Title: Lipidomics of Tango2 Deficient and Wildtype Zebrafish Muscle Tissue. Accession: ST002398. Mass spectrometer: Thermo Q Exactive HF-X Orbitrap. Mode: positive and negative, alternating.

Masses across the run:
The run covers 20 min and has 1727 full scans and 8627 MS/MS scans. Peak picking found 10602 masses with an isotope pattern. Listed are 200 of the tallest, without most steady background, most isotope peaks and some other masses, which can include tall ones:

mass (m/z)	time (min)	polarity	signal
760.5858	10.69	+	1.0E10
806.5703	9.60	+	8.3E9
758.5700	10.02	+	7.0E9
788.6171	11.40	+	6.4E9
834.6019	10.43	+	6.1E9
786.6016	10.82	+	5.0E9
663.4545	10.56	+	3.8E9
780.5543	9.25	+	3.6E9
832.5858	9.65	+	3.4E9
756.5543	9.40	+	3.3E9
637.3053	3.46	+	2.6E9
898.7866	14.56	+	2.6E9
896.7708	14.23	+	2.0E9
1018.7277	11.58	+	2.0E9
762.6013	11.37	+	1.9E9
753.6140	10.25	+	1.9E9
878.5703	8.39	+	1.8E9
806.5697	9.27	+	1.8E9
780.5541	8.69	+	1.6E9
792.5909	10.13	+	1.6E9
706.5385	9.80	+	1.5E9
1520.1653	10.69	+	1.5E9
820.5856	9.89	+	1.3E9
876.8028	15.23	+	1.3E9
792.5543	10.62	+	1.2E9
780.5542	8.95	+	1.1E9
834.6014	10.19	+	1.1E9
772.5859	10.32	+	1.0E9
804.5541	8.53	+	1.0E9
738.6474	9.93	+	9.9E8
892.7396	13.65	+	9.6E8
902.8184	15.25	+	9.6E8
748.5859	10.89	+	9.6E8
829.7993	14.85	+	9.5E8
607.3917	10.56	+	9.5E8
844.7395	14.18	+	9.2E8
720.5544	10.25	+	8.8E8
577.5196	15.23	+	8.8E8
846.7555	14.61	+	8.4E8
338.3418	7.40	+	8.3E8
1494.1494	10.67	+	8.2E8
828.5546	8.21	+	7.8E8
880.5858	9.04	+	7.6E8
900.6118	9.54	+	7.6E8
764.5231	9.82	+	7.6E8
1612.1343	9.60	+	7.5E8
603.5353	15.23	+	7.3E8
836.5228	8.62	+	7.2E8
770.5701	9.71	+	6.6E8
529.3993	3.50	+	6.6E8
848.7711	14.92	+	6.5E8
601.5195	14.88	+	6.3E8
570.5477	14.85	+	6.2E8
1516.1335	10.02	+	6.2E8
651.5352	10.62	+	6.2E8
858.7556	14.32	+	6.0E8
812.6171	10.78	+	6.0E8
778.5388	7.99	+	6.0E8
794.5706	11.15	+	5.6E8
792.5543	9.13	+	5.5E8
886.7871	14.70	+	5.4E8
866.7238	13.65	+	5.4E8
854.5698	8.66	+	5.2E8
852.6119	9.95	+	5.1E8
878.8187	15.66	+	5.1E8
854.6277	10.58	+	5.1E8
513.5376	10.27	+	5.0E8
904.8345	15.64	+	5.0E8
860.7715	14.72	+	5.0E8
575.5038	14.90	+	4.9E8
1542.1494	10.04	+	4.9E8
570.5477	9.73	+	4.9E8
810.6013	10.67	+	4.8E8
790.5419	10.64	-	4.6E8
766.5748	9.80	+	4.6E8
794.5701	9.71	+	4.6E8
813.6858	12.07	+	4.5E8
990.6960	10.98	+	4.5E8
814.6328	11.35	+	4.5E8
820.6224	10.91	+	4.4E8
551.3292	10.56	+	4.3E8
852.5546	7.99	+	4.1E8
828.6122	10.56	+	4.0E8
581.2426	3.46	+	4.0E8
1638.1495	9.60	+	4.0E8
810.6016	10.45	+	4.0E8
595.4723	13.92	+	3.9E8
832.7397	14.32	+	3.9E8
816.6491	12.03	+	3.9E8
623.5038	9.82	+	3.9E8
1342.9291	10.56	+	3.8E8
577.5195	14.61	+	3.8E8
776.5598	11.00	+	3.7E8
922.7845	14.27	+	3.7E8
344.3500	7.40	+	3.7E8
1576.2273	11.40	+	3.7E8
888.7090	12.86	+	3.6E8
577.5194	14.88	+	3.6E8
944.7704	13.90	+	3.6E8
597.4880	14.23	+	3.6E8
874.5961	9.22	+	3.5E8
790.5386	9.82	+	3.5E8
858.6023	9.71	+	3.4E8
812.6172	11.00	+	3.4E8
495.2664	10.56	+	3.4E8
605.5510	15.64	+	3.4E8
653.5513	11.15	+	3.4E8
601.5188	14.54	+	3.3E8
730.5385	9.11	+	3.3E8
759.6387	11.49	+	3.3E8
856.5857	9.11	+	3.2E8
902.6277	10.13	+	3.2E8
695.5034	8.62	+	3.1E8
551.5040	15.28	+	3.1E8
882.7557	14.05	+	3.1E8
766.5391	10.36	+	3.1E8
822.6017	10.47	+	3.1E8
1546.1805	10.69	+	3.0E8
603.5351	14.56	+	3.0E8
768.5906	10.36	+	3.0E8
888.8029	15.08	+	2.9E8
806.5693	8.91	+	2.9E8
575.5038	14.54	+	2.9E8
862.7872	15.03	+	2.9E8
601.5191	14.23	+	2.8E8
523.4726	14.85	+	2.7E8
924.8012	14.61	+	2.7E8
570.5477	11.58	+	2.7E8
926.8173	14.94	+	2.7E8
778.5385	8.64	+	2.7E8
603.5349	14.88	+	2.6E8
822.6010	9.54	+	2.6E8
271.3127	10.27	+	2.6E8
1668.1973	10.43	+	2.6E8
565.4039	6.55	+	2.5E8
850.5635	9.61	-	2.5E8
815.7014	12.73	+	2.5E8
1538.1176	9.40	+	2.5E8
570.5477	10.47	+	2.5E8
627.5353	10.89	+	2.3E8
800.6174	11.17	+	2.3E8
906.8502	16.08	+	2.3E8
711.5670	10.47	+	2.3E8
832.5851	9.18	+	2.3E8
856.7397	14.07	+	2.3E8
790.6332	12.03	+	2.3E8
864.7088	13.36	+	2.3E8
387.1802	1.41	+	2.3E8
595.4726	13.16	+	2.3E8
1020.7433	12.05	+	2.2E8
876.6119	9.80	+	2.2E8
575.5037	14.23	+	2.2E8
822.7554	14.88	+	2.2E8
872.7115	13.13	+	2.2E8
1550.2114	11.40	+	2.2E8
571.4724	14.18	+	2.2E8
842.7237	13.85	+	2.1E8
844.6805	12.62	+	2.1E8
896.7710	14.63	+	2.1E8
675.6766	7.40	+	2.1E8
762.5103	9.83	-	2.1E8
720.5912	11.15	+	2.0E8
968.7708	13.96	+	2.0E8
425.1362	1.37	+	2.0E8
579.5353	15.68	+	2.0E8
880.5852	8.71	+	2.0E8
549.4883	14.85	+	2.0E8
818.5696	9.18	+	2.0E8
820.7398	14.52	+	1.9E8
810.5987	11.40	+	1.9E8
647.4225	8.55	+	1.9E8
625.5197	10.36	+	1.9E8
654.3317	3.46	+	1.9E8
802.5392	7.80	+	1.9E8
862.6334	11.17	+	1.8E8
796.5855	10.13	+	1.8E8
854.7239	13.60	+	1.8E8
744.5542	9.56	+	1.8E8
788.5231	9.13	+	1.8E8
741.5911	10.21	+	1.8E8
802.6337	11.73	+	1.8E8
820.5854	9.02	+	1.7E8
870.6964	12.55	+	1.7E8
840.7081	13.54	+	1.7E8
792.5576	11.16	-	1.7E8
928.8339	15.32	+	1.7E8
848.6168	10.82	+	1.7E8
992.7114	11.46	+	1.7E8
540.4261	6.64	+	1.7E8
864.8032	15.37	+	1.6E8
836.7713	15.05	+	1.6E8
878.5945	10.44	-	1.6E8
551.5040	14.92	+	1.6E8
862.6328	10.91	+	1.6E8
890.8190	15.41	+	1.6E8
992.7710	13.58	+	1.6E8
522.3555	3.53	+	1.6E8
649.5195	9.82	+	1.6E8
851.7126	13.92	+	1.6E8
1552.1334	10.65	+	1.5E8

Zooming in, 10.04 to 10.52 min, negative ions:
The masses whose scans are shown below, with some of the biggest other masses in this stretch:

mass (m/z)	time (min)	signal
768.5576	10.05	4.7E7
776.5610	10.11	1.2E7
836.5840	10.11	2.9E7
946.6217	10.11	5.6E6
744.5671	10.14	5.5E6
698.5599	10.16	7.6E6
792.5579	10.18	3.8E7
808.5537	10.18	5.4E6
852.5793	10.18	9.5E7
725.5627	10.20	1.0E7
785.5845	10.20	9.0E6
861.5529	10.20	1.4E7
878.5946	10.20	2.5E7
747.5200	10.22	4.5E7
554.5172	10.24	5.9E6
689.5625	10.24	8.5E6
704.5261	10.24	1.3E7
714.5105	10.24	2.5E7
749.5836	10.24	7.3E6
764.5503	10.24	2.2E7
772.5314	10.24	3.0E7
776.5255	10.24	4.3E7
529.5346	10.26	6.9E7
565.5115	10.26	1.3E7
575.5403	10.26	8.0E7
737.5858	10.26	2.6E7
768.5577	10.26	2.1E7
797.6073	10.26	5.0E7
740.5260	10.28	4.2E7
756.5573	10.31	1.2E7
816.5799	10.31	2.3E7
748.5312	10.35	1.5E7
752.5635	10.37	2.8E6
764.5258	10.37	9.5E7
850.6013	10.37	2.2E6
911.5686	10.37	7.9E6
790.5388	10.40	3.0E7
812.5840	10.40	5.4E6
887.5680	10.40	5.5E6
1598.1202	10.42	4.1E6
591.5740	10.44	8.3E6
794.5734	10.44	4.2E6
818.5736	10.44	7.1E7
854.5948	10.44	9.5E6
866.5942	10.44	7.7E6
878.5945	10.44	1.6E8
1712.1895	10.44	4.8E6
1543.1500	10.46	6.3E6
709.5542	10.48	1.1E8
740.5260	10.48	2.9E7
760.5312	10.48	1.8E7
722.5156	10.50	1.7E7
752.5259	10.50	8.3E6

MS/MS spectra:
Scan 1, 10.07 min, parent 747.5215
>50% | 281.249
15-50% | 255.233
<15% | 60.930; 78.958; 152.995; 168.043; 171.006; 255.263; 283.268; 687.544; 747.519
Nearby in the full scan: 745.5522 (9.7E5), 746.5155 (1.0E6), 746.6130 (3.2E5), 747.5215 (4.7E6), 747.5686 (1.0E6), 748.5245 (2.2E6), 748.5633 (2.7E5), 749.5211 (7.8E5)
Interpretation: The fragments point to phosphatidylglycerol (or its isomer BMP): PG 16:0_18:1, C40H77O10P, [M-H]-. Chain lengths come from the fragments; sn-positions and double-bond positions are open.
Fragment ions:
- m/z 747.519 precursor
- m/z 281.249 C18H33O2-
- m/z 255.233 C16H31O2-

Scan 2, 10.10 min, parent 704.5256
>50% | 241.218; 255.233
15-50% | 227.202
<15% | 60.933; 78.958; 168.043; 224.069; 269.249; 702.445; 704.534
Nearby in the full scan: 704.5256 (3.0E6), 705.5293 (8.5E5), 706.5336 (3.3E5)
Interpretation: C38H75NO8P-; most likely C38H76NO8P as [M-H]-. No structure assigned. Likely class: Glycerophospholipids.
Fragment ions:
- m/z 704.534 precursor
- m/z 269.249 C17H33O2-
- m/z 255.233 C16H31O2-
- m/z 241.218 C15H29O2-
- m/z 227.202 C14H27O2-
- m/z 168.043 C4H11NO4P-
Ranked candidates for C38H76NO8P [M-H]-:
- 0.13 PE-NMe2(16:0/15:0), CCCCCCCCCCCCCCCC(=O)OCC(COP(=O)(O)OCCN(C)C)OC(=O)CCCCCCCCCCCCCC
- 0.87 something else

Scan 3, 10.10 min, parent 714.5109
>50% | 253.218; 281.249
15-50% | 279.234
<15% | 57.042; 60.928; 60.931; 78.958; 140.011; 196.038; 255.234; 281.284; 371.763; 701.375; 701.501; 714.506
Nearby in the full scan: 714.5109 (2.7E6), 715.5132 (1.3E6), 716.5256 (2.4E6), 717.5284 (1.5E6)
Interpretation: Lipid: PE 16:1_18:1 (C39H74NO8P, [M-H]-).
Fragment ions:
- m/z 714.506 precursor
- m/z 281.249 C18H33O2-
- m/z 279.234 C18H31O2-
- m/z 255.234 C16H31O2-
- m/z 253.218 C16H29O2-

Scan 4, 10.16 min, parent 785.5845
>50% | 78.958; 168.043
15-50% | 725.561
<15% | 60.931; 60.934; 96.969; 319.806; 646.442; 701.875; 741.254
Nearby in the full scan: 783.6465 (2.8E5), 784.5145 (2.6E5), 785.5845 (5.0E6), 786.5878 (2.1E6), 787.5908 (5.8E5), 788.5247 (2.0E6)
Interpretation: Precursor ion composition C43H82N2O8P-; no structure assigned.
Fragment ions:
- m/z 725.561 C41H78N2O6P- loss of C2H4O2
- m/z 168.043 C8H8O4-•

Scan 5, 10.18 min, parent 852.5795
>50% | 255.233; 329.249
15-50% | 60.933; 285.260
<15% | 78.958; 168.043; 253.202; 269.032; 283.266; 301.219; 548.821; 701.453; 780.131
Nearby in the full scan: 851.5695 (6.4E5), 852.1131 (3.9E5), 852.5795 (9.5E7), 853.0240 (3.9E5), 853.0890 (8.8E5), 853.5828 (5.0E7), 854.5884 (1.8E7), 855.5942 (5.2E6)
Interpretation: Tentatively the lipid PC 38:5 (C46H82NO8P, [M+HCOO]-).
Fragment ions:
- m/z 329.249 C22H33O2-
- m/z 301.219 C20H29O2-
- m/z 285.260 C21H33-
- m/z 283.266 C18H35O2-
- m/z 255.233 C16H31O2-
- m/z 168.043 C4H11NO4P-

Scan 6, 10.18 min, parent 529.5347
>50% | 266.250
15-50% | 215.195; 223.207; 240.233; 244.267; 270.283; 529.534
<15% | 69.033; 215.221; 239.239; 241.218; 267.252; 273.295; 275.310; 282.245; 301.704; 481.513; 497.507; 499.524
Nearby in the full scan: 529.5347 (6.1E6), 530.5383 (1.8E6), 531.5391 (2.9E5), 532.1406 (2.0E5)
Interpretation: Ranked ion formulas (unconfirmed): C32H69N2O3- 0.19. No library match.

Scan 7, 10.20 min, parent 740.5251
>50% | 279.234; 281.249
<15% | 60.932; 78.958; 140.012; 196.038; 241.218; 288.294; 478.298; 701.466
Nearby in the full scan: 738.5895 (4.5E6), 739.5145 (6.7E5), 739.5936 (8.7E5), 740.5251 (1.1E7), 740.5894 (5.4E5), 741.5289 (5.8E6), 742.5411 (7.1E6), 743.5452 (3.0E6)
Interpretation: The fragments point to phosphatidylethanolamine: PE 18:1_18:2, C41H76NO8P, [M-H]-.
Fragment ions:
- m/z 281.249 C18H33O2-
- m/z 279.234 C18H31O2-
- m/z 140.012 C2H7NO4P-

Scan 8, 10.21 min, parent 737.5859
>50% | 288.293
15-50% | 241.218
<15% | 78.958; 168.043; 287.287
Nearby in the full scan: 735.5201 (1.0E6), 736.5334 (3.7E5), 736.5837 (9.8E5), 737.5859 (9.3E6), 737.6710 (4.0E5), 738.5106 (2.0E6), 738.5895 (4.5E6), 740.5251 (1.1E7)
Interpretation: Ranked ion formulas (unconfirmed): C46H77N2O5- 0.16. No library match.

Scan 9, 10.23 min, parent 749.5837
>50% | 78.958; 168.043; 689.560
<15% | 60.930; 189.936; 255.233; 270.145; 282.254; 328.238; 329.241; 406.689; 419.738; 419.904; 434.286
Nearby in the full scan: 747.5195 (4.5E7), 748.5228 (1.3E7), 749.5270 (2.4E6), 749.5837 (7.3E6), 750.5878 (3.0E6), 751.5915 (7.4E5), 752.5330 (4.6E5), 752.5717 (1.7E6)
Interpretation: [M+HCOO]- of SM 34:0;O2, C39H81N2O6P (rule-based lipid annotation). Only the total of carbons and double bonds is known.
Fragment ions:
- m/z 689.560 C38H78N2O6P- loss of C2H4O2
- m/z 255.233 C16H31O2-
- m/z 168.043 C8H8O4-•

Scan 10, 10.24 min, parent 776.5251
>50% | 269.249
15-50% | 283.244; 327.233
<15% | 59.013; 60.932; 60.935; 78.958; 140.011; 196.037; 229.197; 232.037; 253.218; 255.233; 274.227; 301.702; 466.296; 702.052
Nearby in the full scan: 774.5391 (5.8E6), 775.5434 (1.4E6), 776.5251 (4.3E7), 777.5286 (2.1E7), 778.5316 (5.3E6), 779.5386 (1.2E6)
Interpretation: [M-H]- of PE 17:0_22:6, C44H76NO8P (rule-based lipid annotation). Double-bond positions are not determined.
Fragment ions:
- m/z 466.296 C22H45NO7P-
- m/z 283.244 C21H31-
- m/z 269.249 C17H33O2-
- m/z 255.233 C16H31O2-
- m/z 253.218 C16H29O2-
- m/z 229.197 C17H25-

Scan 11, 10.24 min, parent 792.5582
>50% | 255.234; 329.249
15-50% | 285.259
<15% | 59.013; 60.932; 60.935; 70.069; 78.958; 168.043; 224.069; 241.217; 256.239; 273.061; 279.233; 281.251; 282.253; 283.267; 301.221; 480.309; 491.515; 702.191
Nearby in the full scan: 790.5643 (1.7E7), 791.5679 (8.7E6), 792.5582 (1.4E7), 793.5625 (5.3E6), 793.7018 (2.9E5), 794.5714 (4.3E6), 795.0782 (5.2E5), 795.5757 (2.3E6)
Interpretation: C45H79NO8P-; most likely C45H80NO8P as [M-H]-. No structure assigned. Likely class: Glycerophospholipids.
Fragment ions:
- m/z 480.309 C23H47NO7P-
- m/z 329.249 C22H33O2-
- m/z 285.259 C21H33-
- m/z 283.267 C18H35O2-
- m/z 281.251 C18H33O2-
- m/z 279.233 C18H31O2-
- m/z 255.234 C16H31O2-
- m/z 224.069 C7H15NO5P-
- m/z 168.043 C4H11NO4P-
Ranked candidates for C45H80NO8P [M-H]-:
- 0.21 PE-NMe2(16:0/22:5(4Z,7Z,10Z,13Z,16Z)), CCCCCC=CCC=CCC=CCC=CCC=CCCC(=O)OC(COC(=O)CCCCCCCCCCCCCCC)COP(=O)(O)OCCN(C)C
- 0.15 PE-NMe2(22:5(4Z,7Z,10Z,13Z,16Z)/16:0), CCCCCC=CCC=CCC=CCC=CCC=CCCC(=O)OCC(COP(=O)(O)OCCN(C)C)OC(=O)CCCCCCCCCCCCCCC
- 0.06 PE-NMe2(20:4(5Z,8Z,11Z,14Z)/18:1(11Z)), CCCCCC=CCC=CCC=CCC=CCCCC(=O)OCC(COP(=O)(O)OCCN(C)C)OC(=O)CCCCCCCCCC=CCCCCCC
- 0.04 PE-NMe2(18:1(9Z)/20:4(8Z,11Z,14Z,17Z)), CCC=CCC=CCC=CCC=CCCCCCCC(=O)OC(COC(=O)CCCCCCCC=CCCCCCCCC)COP(=O)(O)OCCN(C)C
- 0.54 something else

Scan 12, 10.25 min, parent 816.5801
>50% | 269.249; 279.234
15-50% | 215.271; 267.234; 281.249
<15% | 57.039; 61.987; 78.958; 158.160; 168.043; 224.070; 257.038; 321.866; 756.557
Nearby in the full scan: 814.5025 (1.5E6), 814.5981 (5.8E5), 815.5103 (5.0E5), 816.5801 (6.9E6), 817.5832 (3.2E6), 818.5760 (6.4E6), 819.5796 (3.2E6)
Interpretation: [M+HCOO]- of PC 35:2, C43H82NO8P (rule-based lipid annotation). Only the total of carbons and double bonds is known.
Fragment ions:
- m/z 756.557 C42H79NO8P- loss of C2H4O2
- m/z 281.249 C18H33O2-
- m/z 279.234 C18H31O2-
- m/z 269.249 C17H33O2-
- m/z 267.234 C17H31O2-
- m/z 224.070 C7H15NO5P-
- m/z 168.043 C4H11NO4P-

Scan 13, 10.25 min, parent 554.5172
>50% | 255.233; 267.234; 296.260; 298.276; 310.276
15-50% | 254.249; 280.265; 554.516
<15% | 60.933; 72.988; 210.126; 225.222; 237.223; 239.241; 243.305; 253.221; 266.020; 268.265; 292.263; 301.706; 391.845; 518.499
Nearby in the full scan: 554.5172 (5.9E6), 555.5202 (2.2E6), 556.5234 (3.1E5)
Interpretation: The ion is C34H68NO4-.
Fragment ions:
- m/z 554.516 precursor
- m/z 518.499 C34H64NO2- loss of 2 H2O
- m/z 310.276 C19H36NO2-
- m/z 298.276 C18H36NO2-
- m/z 296.260 C18H34NO2-
- m/z 280.265 C18H34NO-
- m/z 268.265 C17H34NO-
- m/z 267.234 C17H31O2-
- m/z 255.233 C16H31O2-
- m/z 254.249 C16H32NO-
- m/z 237.223 C16H29O-
- m/z 225.222 C15H29O-

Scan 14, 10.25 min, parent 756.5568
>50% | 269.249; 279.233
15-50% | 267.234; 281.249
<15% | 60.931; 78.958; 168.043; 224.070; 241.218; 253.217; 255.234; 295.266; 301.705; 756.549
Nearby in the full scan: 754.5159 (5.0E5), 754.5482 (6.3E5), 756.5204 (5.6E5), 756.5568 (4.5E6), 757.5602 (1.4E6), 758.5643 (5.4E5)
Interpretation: C42H79NO8P-; most likely C42H80NO8P as [M-H]-. No structure assigned. Likely class: Glycerophospholipids.
Fragment ions:
- m/z 756.549 precursor
- m/z 281.249 C18H33O2-
- m/z 279.233 C18H31O2-
- m/z 269.249 C17H33O2-
- m/z 267.234 C17H31O2-
- m/z 224.070 C7H15NO5P-
- m/z 168.043 C4H11NO4P-

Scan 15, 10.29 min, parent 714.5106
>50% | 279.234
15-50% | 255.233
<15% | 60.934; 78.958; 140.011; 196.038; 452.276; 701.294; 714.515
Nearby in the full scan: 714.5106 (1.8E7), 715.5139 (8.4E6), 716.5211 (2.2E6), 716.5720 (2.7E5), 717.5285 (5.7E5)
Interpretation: Level 3: PE 16:0_18:2 | C39H74NO8P | [M-H]-. Double-bond positions are not determined.
Fragment ions:
- m/z 714.515 precursor
- m/z 279.234 C18H31O2-
- m/z 255.233 C16H31O2-

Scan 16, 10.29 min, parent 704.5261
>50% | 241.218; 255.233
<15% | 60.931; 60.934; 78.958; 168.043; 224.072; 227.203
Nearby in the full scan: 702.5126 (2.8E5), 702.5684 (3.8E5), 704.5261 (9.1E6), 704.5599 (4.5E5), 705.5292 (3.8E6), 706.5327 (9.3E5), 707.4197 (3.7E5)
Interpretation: C38H75NO8P-; most likely C38H76NO8P as [M-H]-. No structure assigned. Likely class: Glycerophospholipids.
Fragment ions:
- m/z 255.233 C16H31O2-
- m/z 241.218 C15H29O2-
- m/z 168.043 C4H11NO4P-
Ranked candidates for C38H76NO8P [M-H]-:
- 0.13 PE-NMe2(16:0/15:0), CCCCCCCCCCCCCCCC(=O)OCC(COP(=O)(O)OCCN(C)C)OC(=O)CCCCCCCCCCCCCC
- 0.87 something else

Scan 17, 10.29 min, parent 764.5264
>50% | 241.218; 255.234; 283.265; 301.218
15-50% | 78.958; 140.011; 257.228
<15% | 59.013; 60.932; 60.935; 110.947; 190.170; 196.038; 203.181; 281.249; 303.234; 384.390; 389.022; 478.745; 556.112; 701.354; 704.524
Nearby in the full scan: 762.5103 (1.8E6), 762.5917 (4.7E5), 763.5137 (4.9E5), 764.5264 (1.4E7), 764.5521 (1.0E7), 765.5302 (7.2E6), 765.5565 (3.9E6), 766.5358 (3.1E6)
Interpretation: Fragments are those of a phosphatidylethanolamine. Mass fits PE 18:0_20:5, C43H76NO8P, as [M-H]-. Double-bond positions are not determined.
Fragment ions:
- m/z 303.234 C20H31O2-
- m/z 301.218 C20H29O2-
- m/z 283.265 C18H35O2-
- m/z 281.249 C18H33O2-
- m/z 257.228 C19H29-
- m/z 255.234 C16H31O2-
- m/z 241.218 C15H29O2-
- m/z 203.181 C15H23-
- m/z 196.038 C9H8O5-•
- m/z 140.011 C6H4O4-•

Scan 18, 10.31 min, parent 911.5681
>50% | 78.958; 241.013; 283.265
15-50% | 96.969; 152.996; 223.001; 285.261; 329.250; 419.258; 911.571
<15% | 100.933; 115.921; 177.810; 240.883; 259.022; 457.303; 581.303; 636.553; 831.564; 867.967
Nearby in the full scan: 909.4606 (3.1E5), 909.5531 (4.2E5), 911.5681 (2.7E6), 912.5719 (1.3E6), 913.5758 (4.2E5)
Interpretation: PI 18:0_22:5, C49H85O13P, [M-H]-; phosphatidylinositol by its class-specific fragments. Double-bond positions are not determined.
Fragment ions:
- m/z 911.571 precursor
- m/z 419.258 C21H40O6P-
- m/z 329.250 C22H33O2-
- m/z 285.261 C21H33-
- m/z 283.265 C18H35O2-
- m/z 241.013 C6H10O8P-
- m/z 152.996 C3H6O5P-

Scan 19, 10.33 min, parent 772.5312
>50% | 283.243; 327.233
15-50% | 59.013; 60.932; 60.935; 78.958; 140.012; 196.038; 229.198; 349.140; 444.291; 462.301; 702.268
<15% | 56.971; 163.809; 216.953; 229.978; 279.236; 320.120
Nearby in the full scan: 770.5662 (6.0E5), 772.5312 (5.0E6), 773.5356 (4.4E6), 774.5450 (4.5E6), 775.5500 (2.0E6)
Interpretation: C45H75NO7P-; most likely C45H76NO7P as [M-H]-. No structure assigned.
Fragment ions:
- m/z 444.291 C23H43NO5P-
- m/z 320.120 C17H21O4P-•
- m/z 283.243 C21H31-
- m/z 229.198 C17H25-
- m/z 196.038 C5H11NO5P-
- m/z 140.012 C2H7NO4P-

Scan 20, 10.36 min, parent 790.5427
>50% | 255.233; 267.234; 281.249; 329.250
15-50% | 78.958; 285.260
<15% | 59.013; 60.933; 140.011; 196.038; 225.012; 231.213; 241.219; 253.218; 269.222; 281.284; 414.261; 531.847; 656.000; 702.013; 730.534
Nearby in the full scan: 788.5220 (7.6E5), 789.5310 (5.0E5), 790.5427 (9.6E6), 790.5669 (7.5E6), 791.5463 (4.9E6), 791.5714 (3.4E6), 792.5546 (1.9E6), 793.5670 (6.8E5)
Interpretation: PE 18:1_22:5, C45H78NO8P, [M-H]-; phosphatidylethanolamine by its class-specific fragments.
Fragment ions:
- m/z 329.250 C22H33O2-
- m/z 285.260 C21H33-
- m/z 281.249 C18H33O2-
- m/z 267.234 C17H31O2-
- m/z 255.233 C16H31O2-
- m/z 253.218 C16H29O2-
- m/z 241.219 C15H29O2-
- m/z 231.213 C17H27-
- m/z 196.038 C5H11NO5P-
- m/z 140.011 C6H4O4-•

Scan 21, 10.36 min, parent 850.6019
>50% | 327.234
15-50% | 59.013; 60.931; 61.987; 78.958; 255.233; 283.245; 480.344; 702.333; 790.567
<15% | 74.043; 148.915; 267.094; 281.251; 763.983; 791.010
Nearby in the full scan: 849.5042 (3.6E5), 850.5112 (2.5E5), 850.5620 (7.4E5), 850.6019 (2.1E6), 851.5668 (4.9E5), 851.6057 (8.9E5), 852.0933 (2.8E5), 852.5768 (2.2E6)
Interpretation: Best ion formula, uncertain: C48H85NO9P-. A better scan would help confirm this.
Fragment ions:
- m/z 283.245 C21H31-
- m/z 281.251 C18H33O2-
- m/z 255.233 C16H31O2-

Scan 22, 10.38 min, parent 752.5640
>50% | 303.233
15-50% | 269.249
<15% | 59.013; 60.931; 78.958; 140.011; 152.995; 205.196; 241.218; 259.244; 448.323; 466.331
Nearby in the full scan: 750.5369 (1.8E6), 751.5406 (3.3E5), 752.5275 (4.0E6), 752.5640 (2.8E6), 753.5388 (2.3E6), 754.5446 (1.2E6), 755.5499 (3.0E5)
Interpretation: Best ion formula, uncertain: C43H79NO7P-. This ion alone may not settle the call. The spectrum may be mixed.
Fragment ions:
- m/z 466.331 C23H49NO6P-
- m/z 303.233 C20H31O2-
- m/z 269.249 C17H33O2-
- m/z 259.244 C19H31-
- m/z 241.218 C15H29O2-

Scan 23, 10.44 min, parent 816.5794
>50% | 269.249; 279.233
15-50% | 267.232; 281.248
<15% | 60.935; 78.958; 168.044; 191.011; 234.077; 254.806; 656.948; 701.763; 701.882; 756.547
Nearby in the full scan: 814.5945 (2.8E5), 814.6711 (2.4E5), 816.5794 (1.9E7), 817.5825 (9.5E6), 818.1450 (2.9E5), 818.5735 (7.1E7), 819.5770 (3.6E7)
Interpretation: Tentatively the lipid PC 34:2 (C42H80NO8P, [M+CH3COO]-). This ion alone may not settle the call.
Fragment ions:
- m/z 279.233 C18H31O2-
- m/z 269.249 C17H33O2-
- m/z 234.077 C5H17NO7P-
- m/z 168.044 C4H11NO4P-

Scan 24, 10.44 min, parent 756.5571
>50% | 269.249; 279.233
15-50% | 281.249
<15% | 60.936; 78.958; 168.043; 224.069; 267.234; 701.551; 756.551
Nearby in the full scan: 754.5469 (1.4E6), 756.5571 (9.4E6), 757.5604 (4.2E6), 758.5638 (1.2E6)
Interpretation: Appears at about the same time as scan 23, and together they fit one molecule, C42H80NO8P, as [M+CH3COO]- there and [M-H]- here. The ion is then C42H79NO8P-.
Fragment ions:
- m/z 756.551 precursor
- m/z 281.249 C18H33O2-
- m/z 279.233 C18H31O2-
- m/z 269.249 C17H33O2-
- m/z 267.234 C17H31O2-

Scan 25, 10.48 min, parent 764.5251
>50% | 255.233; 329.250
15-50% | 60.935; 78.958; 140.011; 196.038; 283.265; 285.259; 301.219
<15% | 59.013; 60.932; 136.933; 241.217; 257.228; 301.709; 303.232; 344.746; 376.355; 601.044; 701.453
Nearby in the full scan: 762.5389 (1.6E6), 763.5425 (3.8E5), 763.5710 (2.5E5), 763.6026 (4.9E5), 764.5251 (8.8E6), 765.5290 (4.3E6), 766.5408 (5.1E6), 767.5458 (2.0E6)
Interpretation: [M-H]- of PE 38:5, C43H76NO8P (rule-based lipid annotation). Only the total of carbons and double bonds is known.
Fragment ions:
- m/z 329.250 C22H33O2-
- m/z 301.219 C20H29O2-
- m/z 285.259 C21H33-
- m/z 283.265 C18H35O2-
- m/z 257.228 C19H29-
- m/z 255.233 C16H31O2-
- m/z 241.217 C15H29O2-
- m/z 196.038 C5H11NO5P-
- m/z 140.011 C6H4O4-•

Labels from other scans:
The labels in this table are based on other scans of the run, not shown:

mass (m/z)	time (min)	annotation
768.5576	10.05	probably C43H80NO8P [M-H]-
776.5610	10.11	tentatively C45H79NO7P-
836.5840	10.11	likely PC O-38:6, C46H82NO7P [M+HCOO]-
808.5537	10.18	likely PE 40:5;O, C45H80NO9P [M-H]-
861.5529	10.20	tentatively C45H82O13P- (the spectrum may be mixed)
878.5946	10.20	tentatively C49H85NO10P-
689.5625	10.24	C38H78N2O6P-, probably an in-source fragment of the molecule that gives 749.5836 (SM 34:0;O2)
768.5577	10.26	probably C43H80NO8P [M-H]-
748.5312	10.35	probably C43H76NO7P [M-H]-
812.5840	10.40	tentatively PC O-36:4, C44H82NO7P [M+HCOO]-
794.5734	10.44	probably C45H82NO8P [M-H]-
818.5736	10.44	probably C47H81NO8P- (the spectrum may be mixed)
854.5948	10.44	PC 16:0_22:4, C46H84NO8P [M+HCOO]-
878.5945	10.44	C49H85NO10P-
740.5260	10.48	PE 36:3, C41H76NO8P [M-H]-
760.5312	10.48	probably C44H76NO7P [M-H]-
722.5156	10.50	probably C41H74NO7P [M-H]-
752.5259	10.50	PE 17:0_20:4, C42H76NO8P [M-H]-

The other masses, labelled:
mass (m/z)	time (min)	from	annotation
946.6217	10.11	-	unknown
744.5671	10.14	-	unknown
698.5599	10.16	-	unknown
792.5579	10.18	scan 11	probably C45H80NO8P [M-H]-
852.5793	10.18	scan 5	tentatively PC 38:5, C46H82NO8P [M+HCOO]-
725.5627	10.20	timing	probably an in-source fragment of the molecule that gives 785.5845 (C43H82N2O8P-)
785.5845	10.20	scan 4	C43H82N2O8P-
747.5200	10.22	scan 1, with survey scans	probably an isotope peak of 746.5158, and not the ion that its scan alone suggests
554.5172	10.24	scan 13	C34H68NO4-
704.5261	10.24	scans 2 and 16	probably C38H76NO8P [M-H]-
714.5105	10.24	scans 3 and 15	PE 16:1_18:1, C39H74NO8P [M-H]-
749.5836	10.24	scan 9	SM 34:0;O2, C39H81N2O6P [M+HCOO]-
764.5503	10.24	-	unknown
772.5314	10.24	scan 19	probably C45H76NO7P [M-H]-
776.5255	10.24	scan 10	PE 17:0_22:6, C44H76NO8P [M-H]-
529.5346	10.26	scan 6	unknown
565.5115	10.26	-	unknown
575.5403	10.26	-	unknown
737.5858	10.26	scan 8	unknown
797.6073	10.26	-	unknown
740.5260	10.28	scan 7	PE 18:1_18:2, C41H76NO8P [M-H]-
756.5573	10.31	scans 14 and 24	probably C42H80NO8P [M-H]-
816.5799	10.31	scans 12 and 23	PC 35:2, C43H82NO8P [M+HCOO]-
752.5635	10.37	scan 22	tentatively C43H79NO7P- (the spectrum may be mixed)
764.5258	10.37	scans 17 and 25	PE 18:0_20:5, C43H76NO8P [M-H]-
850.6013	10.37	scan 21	tentatively C48H85NO9P-
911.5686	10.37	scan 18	PI 18:0_22:5, C49H85O13P [M-H]-
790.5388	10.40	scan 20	PE 18:1_22:5, C45H78NO8P [M-H]-
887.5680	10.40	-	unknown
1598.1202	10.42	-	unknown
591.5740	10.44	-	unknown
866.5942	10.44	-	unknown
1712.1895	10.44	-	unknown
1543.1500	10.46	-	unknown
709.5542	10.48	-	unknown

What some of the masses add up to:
- At 10.24 min, 2 masses probably come from one molecule, SM 34:0;O2 (C39H81N2O6P): 749.5836 [M+HCOO]- and 689.5625 fragment.